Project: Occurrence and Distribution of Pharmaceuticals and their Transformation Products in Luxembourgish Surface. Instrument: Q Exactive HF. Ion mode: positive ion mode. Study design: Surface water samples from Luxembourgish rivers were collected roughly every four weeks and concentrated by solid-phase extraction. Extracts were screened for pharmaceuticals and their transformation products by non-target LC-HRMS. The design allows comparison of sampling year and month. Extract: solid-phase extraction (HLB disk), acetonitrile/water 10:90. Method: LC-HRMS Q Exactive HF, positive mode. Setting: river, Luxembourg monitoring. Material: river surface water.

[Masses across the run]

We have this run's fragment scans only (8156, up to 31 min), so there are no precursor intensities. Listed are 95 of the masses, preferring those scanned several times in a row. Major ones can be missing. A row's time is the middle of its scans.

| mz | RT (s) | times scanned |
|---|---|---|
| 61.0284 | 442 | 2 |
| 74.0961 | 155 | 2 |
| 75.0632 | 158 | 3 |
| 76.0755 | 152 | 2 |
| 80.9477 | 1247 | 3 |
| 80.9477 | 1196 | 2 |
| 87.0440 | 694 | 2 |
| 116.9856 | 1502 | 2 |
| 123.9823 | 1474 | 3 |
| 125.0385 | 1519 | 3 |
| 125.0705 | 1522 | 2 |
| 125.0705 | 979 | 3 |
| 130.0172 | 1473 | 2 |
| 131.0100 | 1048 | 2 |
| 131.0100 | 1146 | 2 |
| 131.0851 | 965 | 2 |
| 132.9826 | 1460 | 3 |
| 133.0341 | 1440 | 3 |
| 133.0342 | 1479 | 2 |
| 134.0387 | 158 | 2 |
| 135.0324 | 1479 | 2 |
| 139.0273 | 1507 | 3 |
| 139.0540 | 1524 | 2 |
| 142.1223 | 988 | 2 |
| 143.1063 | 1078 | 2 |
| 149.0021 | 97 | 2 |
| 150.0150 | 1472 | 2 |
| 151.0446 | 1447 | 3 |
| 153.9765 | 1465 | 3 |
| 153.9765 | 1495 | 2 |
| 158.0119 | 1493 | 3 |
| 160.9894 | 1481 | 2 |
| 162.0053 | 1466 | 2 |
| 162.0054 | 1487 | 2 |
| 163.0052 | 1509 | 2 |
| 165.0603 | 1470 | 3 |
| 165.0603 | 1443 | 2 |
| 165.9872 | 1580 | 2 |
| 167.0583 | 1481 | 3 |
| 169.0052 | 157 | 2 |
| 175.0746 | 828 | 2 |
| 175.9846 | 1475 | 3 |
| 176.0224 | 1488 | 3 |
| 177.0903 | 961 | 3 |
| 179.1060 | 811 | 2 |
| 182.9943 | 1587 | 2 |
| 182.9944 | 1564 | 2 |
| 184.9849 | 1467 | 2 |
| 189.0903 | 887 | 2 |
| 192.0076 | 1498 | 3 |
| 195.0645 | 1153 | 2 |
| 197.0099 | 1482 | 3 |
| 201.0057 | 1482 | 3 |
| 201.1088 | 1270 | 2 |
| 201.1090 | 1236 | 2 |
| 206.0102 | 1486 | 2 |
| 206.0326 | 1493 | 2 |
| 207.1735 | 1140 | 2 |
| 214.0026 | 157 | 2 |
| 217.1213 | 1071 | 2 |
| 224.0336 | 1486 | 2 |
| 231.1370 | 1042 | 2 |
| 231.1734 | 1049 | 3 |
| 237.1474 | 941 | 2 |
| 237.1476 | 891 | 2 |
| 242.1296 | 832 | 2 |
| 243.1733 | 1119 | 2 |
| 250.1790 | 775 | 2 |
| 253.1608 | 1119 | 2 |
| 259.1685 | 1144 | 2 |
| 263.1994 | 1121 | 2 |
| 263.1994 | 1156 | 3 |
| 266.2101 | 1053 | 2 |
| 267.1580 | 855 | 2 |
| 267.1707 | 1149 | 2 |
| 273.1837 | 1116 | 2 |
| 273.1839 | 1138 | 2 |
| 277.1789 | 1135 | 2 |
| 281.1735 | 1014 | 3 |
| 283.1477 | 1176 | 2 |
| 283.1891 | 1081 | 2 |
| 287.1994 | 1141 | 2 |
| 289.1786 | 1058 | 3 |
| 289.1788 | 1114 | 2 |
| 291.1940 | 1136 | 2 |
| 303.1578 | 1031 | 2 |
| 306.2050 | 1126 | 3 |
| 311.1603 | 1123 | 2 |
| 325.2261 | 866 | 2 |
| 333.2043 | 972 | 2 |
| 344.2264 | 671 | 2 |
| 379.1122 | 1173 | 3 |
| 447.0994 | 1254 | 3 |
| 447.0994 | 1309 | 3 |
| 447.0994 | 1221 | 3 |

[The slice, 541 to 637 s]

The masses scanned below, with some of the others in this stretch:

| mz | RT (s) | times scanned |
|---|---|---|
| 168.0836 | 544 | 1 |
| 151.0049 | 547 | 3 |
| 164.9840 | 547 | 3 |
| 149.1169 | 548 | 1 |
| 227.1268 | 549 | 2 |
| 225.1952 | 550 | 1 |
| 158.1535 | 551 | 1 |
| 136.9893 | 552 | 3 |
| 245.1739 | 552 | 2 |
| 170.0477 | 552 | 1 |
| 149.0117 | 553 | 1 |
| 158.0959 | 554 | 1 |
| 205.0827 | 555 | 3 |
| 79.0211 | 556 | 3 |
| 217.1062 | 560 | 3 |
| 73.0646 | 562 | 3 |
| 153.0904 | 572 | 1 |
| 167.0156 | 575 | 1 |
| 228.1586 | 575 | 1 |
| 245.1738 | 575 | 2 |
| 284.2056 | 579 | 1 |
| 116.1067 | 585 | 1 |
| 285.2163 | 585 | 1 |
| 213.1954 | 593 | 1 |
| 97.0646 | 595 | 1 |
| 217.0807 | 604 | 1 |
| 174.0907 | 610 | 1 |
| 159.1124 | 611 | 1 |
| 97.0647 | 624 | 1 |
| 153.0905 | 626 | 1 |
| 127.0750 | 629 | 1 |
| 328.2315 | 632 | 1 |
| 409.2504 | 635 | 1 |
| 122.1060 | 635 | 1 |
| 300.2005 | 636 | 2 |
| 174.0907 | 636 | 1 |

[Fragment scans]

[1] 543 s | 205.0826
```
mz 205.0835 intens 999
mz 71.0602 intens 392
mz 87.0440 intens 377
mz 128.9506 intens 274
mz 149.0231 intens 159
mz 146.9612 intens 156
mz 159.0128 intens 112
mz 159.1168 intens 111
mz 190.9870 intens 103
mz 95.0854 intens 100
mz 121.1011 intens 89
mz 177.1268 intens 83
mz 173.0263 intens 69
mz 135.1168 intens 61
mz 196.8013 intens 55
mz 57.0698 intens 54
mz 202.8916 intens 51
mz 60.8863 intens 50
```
Composition C10H14NaO3+; not identified further. This ion alone may not settle the call.

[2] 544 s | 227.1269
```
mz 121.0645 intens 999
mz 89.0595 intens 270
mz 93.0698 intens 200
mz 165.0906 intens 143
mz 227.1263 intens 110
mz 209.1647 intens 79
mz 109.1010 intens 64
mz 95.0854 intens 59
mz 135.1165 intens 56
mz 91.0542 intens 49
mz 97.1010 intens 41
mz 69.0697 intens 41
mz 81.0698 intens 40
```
Ion C12H19O4+, likely [M+H]+ of C12H18O4; structure open.
Possible structures for C12H18O4 [M+H]+ (probability):
- 2-[2-(2-phenoxyethoxy)ethoxy]ethanol, OCCOCCOCCOc1ccccc1 (0.43)
- not listed (0.57)
Peak assignments:
- 227.1263: C12H19O4+ precursor
- 165.0906: C10H13O2+ (loss of C2H6O2)
- 135.1165: C10H15+ (loss of C2H4O4)
- 121.0645: C8H9O+ (loss of C4H10O3)
- 109.1010: C8H13+ (loss of C4H6O4)
- 97.1010: C7H13+ (loss of C5H6O4)
- 95.0854: C7H11+ (loss of C5H8O4)
- 93.0698: C7H9+ (loss of C5H10O4)
- 91.0542: C7H7+ (loss of C5H12O4)
- 89.0595: C4H9O2+ (loss of C8H10O2)
- 81.0698: C6H9+ (loss of C6H10O4)
- 69.0697: C5H9+ (loss of C7H10O4)

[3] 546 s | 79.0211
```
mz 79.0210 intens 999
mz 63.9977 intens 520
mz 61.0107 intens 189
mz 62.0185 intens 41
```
[M+H]+ of C2H6OS: Dimethyl sulfoxide, C[S+](C)[O-].
Possible structures for C2H6OS [M+H]+ (probability):
- Dimethyl sulfoxide, C[S+](C)[O-] (0.90)
- not listed (0.10)
Peak assignments:
- 79.0210: C2H7OS+ precursor
- 61.0107: C2H5S+ (loss of H2O)

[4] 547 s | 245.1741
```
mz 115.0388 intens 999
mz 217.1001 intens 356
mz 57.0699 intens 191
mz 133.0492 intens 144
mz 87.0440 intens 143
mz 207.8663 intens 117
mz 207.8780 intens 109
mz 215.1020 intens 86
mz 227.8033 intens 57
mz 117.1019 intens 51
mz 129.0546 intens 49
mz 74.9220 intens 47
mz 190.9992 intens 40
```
Ion C13H25O4+, likely [M+H]+ of C13H24O4; structure open. Likely class: Fatty Acyls. This scan alone may not settle the call.
Peak assignments:
- 133.0492: C5H9O4+ (loss of C8H16)
- 129.0546: C6H9O3+ (loss of C7H16O)
- 115.0388: C5H7O3+ (loss of C8H18O)
- 87.0440: C4H7O2+ (loss of C9H18O2)
- 57.0699: C4H9+ (loss of C9H16O4)

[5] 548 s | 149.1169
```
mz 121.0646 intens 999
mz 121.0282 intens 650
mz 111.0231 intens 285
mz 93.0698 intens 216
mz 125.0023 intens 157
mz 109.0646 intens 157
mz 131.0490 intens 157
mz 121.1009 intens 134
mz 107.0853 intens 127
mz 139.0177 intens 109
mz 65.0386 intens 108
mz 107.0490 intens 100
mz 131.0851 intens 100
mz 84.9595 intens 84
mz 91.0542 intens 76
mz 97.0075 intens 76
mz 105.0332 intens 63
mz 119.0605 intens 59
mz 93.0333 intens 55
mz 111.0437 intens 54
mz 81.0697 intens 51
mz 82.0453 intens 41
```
No confident formula. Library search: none.

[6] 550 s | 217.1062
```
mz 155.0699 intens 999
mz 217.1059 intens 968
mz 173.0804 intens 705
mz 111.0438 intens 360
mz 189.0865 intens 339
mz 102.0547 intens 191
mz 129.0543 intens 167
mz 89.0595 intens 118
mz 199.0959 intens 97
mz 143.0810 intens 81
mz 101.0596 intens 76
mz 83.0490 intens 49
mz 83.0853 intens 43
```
Tentatively Lactone G (AA-DEG), O=C1CCCCC(=O)OCCOCCO1 or a related isomer (C10H16O5, [M+H]+).
Possible structures for C10H16O5 [M+H]+ (probability):
- Lactone G (AA-DEG), O=C1CCCCC(=O)OCCOCCO1 (0.46)
- not listed (0.54)
Peak assignments:
- 217.1059: C10H17O5+ precursor
- 199.0959: C10H15O4+ (loss of H2O)
- 173.0804: C8H13O4+ (loss of C2H4O)
- 155.0699: C8H11O3+ (loss of C2H6O2)
- 129.0543: C6H9O3+ (loss of C4H8O2)
- 111.0438: C6H7O2+ (loss of C4H10O3)
- 101.0596: C5H9O2+ (loss of C5H8O3)
- 89.0595: C4H9O2+ (loss of C6H8O3)
- 83.0853: C6H11+ (loss of C4H6O5)
- 83.0490: C5H7O+ (loss of C5H10O4)

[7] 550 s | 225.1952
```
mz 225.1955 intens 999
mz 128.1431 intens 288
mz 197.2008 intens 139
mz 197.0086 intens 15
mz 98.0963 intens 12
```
Ion formula probably C13H25N2O+.
Peak assignments:
- 225.1955: C13H25N2O+ precursor
- 197.2008: C12H25N2+ (loss of CO)
- 128.1431: C8H18N+ (loss of C5H7NO)
- 98.0963: C6H12N+ (loss of C7H13NO)

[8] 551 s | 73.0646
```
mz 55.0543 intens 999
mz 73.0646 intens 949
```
Ion C4H9O+, likely [M+H]+ of C4H8O; structure open. Likely class: Organooxygen compounds.
Possible structures for C4H8O [M+H]+ (probability):
- Butanone, CCC(C)=O (0.47)
- 2-methylpropanal, CC(C)C=O (0.11)
- not listed (0.42)
Peak assignments:
- 73.0646: C4H9O+ precursor
- 55.0543: C4H7+ (loss of H2O)

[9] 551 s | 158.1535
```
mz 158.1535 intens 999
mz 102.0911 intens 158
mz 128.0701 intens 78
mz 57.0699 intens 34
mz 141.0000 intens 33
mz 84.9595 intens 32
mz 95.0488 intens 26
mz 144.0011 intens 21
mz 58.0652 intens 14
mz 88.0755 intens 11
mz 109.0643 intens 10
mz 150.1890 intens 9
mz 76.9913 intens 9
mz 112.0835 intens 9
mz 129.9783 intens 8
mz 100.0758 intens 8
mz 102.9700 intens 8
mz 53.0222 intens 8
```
Ion C9H20NO+, likely [M+H]+ of C9H19NO; structure open. This scan alone may not settle the call.
Peak assignments:
- 158.1535: C9H20NO+ precursor
- 102.0911: C5H12NO+ (loss of C4H8)
- 100.0758: C5H10NO+ (loss of C4H10)
- 88.0755: C4H10NO+ (loss of C5H10)
- 58.0652: C3H8N+ (loss of C6H12O)
- 57.0699: C4H9+ (loss of C5H11NO)

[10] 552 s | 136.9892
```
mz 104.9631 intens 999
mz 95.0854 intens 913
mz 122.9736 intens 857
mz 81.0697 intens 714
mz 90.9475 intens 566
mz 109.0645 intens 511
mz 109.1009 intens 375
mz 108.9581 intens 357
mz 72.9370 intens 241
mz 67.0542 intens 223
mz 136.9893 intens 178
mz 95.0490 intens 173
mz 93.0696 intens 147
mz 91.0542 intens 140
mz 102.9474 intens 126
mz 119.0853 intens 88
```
Probably not a sample metabolite as such: iron adduct ion, FeC2H9O3+.

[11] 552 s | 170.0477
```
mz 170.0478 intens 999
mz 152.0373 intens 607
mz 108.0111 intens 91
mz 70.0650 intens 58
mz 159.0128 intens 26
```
Tentatively 2-(2-hydroxyethylamino)ethanesulfonic acid, O=S(=O)(O)CCNCCO (C4H11NO4S, [M+H]+). Likely class: Organic sulfonic acids and derivatives.
Possible structures for C4H11NO4S [M+H]+ (probability):
- 2-(2-hydroxyethylamino)ethanesulfonic acid, O=S(=O)(O)CCNCCO (0.58)
- not listed (0.42)
Peak assignments:
- 170.0478: C4H12NO4S+ precursor
- 152.0373: C4H10NO3S+ (loss of H2O)
- 108.0111: C2H6NO2S+ (loss of C2H6O2)
- 70.0650: C4H8N+

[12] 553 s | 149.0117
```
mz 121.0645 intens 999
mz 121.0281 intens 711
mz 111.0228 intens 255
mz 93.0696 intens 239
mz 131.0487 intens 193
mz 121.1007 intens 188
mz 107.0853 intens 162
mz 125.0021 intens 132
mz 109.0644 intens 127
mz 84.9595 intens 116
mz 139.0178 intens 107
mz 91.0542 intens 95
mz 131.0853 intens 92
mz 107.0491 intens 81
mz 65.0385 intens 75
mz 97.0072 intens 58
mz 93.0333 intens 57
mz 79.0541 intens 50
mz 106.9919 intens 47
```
No confident formula. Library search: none.

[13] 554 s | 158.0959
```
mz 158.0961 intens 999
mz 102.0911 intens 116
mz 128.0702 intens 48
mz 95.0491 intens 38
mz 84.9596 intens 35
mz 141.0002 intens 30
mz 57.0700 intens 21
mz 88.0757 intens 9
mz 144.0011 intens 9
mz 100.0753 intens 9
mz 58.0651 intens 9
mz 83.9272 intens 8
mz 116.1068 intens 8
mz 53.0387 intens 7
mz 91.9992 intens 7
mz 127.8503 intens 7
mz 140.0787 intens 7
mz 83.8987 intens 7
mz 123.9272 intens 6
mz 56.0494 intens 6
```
Ion formula probably C11H12N+. This ion alone may not settle the call.

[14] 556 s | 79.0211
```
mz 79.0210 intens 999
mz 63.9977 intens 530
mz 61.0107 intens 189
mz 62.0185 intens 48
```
[M+H]+ of C2H6OS: Dimethyl sulfoxide, C[S+](C)[O-].
Possible structures for C2H6OS [M+H]+ (probability):
- Dimethyl sulfoxide, C[S+](C)[O-] (0.90)
- not listed (0.10)
Peak assignments:
- 79.0210: C2H7OS+ precursor
- 61.0107: C2H5S+ (loss of H2O)

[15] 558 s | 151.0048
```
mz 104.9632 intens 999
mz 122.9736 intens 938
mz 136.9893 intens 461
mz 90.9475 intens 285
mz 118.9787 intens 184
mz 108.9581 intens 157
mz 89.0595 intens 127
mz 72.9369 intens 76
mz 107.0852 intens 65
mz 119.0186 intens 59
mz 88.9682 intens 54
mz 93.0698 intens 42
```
Likely inorganic or metal-containing ion.

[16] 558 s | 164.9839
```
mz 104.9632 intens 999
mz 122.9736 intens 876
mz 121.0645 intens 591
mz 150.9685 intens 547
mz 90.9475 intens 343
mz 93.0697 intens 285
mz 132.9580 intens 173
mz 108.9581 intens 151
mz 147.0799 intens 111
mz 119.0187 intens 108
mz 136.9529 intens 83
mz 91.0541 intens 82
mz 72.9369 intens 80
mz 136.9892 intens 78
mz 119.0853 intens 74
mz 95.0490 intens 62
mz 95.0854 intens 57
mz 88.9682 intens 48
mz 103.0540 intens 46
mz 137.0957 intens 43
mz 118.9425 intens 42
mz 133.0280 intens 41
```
Probably not a sample metabolite as such: iron adduct ion, FeC3H9O4+.

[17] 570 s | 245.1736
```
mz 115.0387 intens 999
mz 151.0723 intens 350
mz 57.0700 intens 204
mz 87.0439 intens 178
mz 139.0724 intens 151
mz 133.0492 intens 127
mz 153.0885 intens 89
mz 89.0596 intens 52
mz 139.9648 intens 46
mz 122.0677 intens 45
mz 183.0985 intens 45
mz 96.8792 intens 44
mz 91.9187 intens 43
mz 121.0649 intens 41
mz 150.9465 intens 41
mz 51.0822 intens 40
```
Ion formula probably C13H25O4+.
Peak assignments:
- 133.0492: C5H9O4+ (loss of C8H16)
- 121.0649: C8H9O+
- 115.0387: C5H7O3+ (loss of C8H18O)
- 89.0596: C4H9O2+ (loss of C9H16O2)
- 87.0439: C4H7O2+ (loss of C9H18O2)
- 57.0700: C4H9+ (loss of C9H16O4)

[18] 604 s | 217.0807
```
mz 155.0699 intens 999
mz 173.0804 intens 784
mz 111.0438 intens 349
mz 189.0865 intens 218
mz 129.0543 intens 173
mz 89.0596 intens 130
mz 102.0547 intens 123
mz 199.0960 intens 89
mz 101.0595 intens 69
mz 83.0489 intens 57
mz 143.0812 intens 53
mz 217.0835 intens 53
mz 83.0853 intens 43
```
Ion C8H13N2O5+, likely [M+H]+ of C8H12N2O5; structure open.

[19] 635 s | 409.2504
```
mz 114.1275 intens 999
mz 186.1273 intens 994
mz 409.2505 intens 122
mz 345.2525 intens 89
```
Candidate ion formulas, none certain: C22H37N2O3S+ 0.59. Top candidate: [M+H]+ of C22H36N2O3S. Under C22H37N2O3S+: fragments: 345.2525 C21H33N2O2+, 186.1273 C13H16N+, 114.1275 C7H16N+. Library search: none.

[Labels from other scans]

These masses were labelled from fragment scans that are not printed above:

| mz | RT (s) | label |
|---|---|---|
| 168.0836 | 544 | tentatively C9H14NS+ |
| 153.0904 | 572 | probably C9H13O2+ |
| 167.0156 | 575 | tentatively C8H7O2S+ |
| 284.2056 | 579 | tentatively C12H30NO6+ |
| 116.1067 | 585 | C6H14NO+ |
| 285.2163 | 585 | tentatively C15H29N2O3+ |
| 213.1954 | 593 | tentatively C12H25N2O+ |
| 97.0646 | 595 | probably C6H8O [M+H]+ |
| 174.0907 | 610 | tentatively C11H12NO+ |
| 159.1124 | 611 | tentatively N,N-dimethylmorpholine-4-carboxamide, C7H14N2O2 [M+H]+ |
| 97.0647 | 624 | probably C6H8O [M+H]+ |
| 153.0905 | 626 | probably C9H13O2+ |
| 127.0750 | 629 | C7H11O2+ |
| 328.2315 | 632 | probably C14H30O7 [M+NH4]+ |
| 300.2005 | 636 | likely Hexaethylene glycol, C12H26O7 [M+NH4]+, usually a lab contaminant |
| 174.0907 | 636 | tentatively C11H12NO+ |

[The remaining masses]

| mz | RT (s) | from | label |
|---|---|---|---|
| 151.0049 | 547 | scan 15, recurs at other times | probably an inorganic or metal-containing ion (perhaps background, or a peak's tail) |
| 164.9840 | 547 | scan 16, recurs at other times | probably an iron adduct ion (perhaps background, or a peak's tail) |
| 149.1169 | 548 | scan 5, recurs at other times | unknown (perhaps background, or a peak's tail) |
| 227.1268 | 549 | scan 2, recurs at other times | probably C12H18O4 [M+H]+ (perhaps background, or a peak's tail) |
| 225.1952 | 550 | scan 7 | tentatively C13H25N2O+ |
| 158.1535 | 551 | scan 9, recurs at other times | probably C9H19NO [M+H]+ (perhaps background, or a peak's tail) |
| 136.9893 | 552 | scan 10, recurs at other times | probably an iron adduct ion (perhaps background, or a peak's tail) |
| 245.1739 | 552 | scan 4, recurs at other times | probably C13H24O4 [M+H]+ (perhaps background, or a peak's tail) |
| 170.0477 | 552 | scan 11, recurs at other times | tentatively 2-(2-hydroxyethylamino)ethanesulfonic acid, C4H11NO4S [M+H]+ (perhaps background, or a peak's tail) |
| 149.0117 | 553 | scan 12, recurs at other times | unknown (perhaps background, or a peak's tail) |
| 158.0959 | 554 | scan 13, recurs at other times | tentatively C11H12N+ (perhaps background, or a peak's tail) |
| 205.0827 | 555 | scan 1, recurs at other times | probably C10H14NaO3+ (perhaps background, or a peak's tail) |
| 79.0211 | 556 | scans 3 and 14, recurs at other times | Dimethyl sulfoxide, C2H6OS [M+H]+, usually a lab contaminant (perhaps background, or a peak's tail) |
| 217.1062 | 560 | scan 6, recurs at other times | tentatively Lactone G (AA-DEG) or an isomer, C10H16O5 [M+H]+, usually a lab contaminant (perhaps background, or a peak's tail) |
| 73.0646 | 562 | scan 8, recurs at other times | probably C4H8O [M+H]+ (perhaps background, or a peak's tail) |
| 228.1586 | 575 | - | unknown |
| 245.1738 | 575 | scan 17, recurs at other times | tentatively C13H25O4+ (perhaps background, or a peak's tail) |
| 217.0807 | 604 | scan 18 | probably C8H12N2O5 [M+H]+ |
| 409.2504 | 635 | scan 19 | unknown |
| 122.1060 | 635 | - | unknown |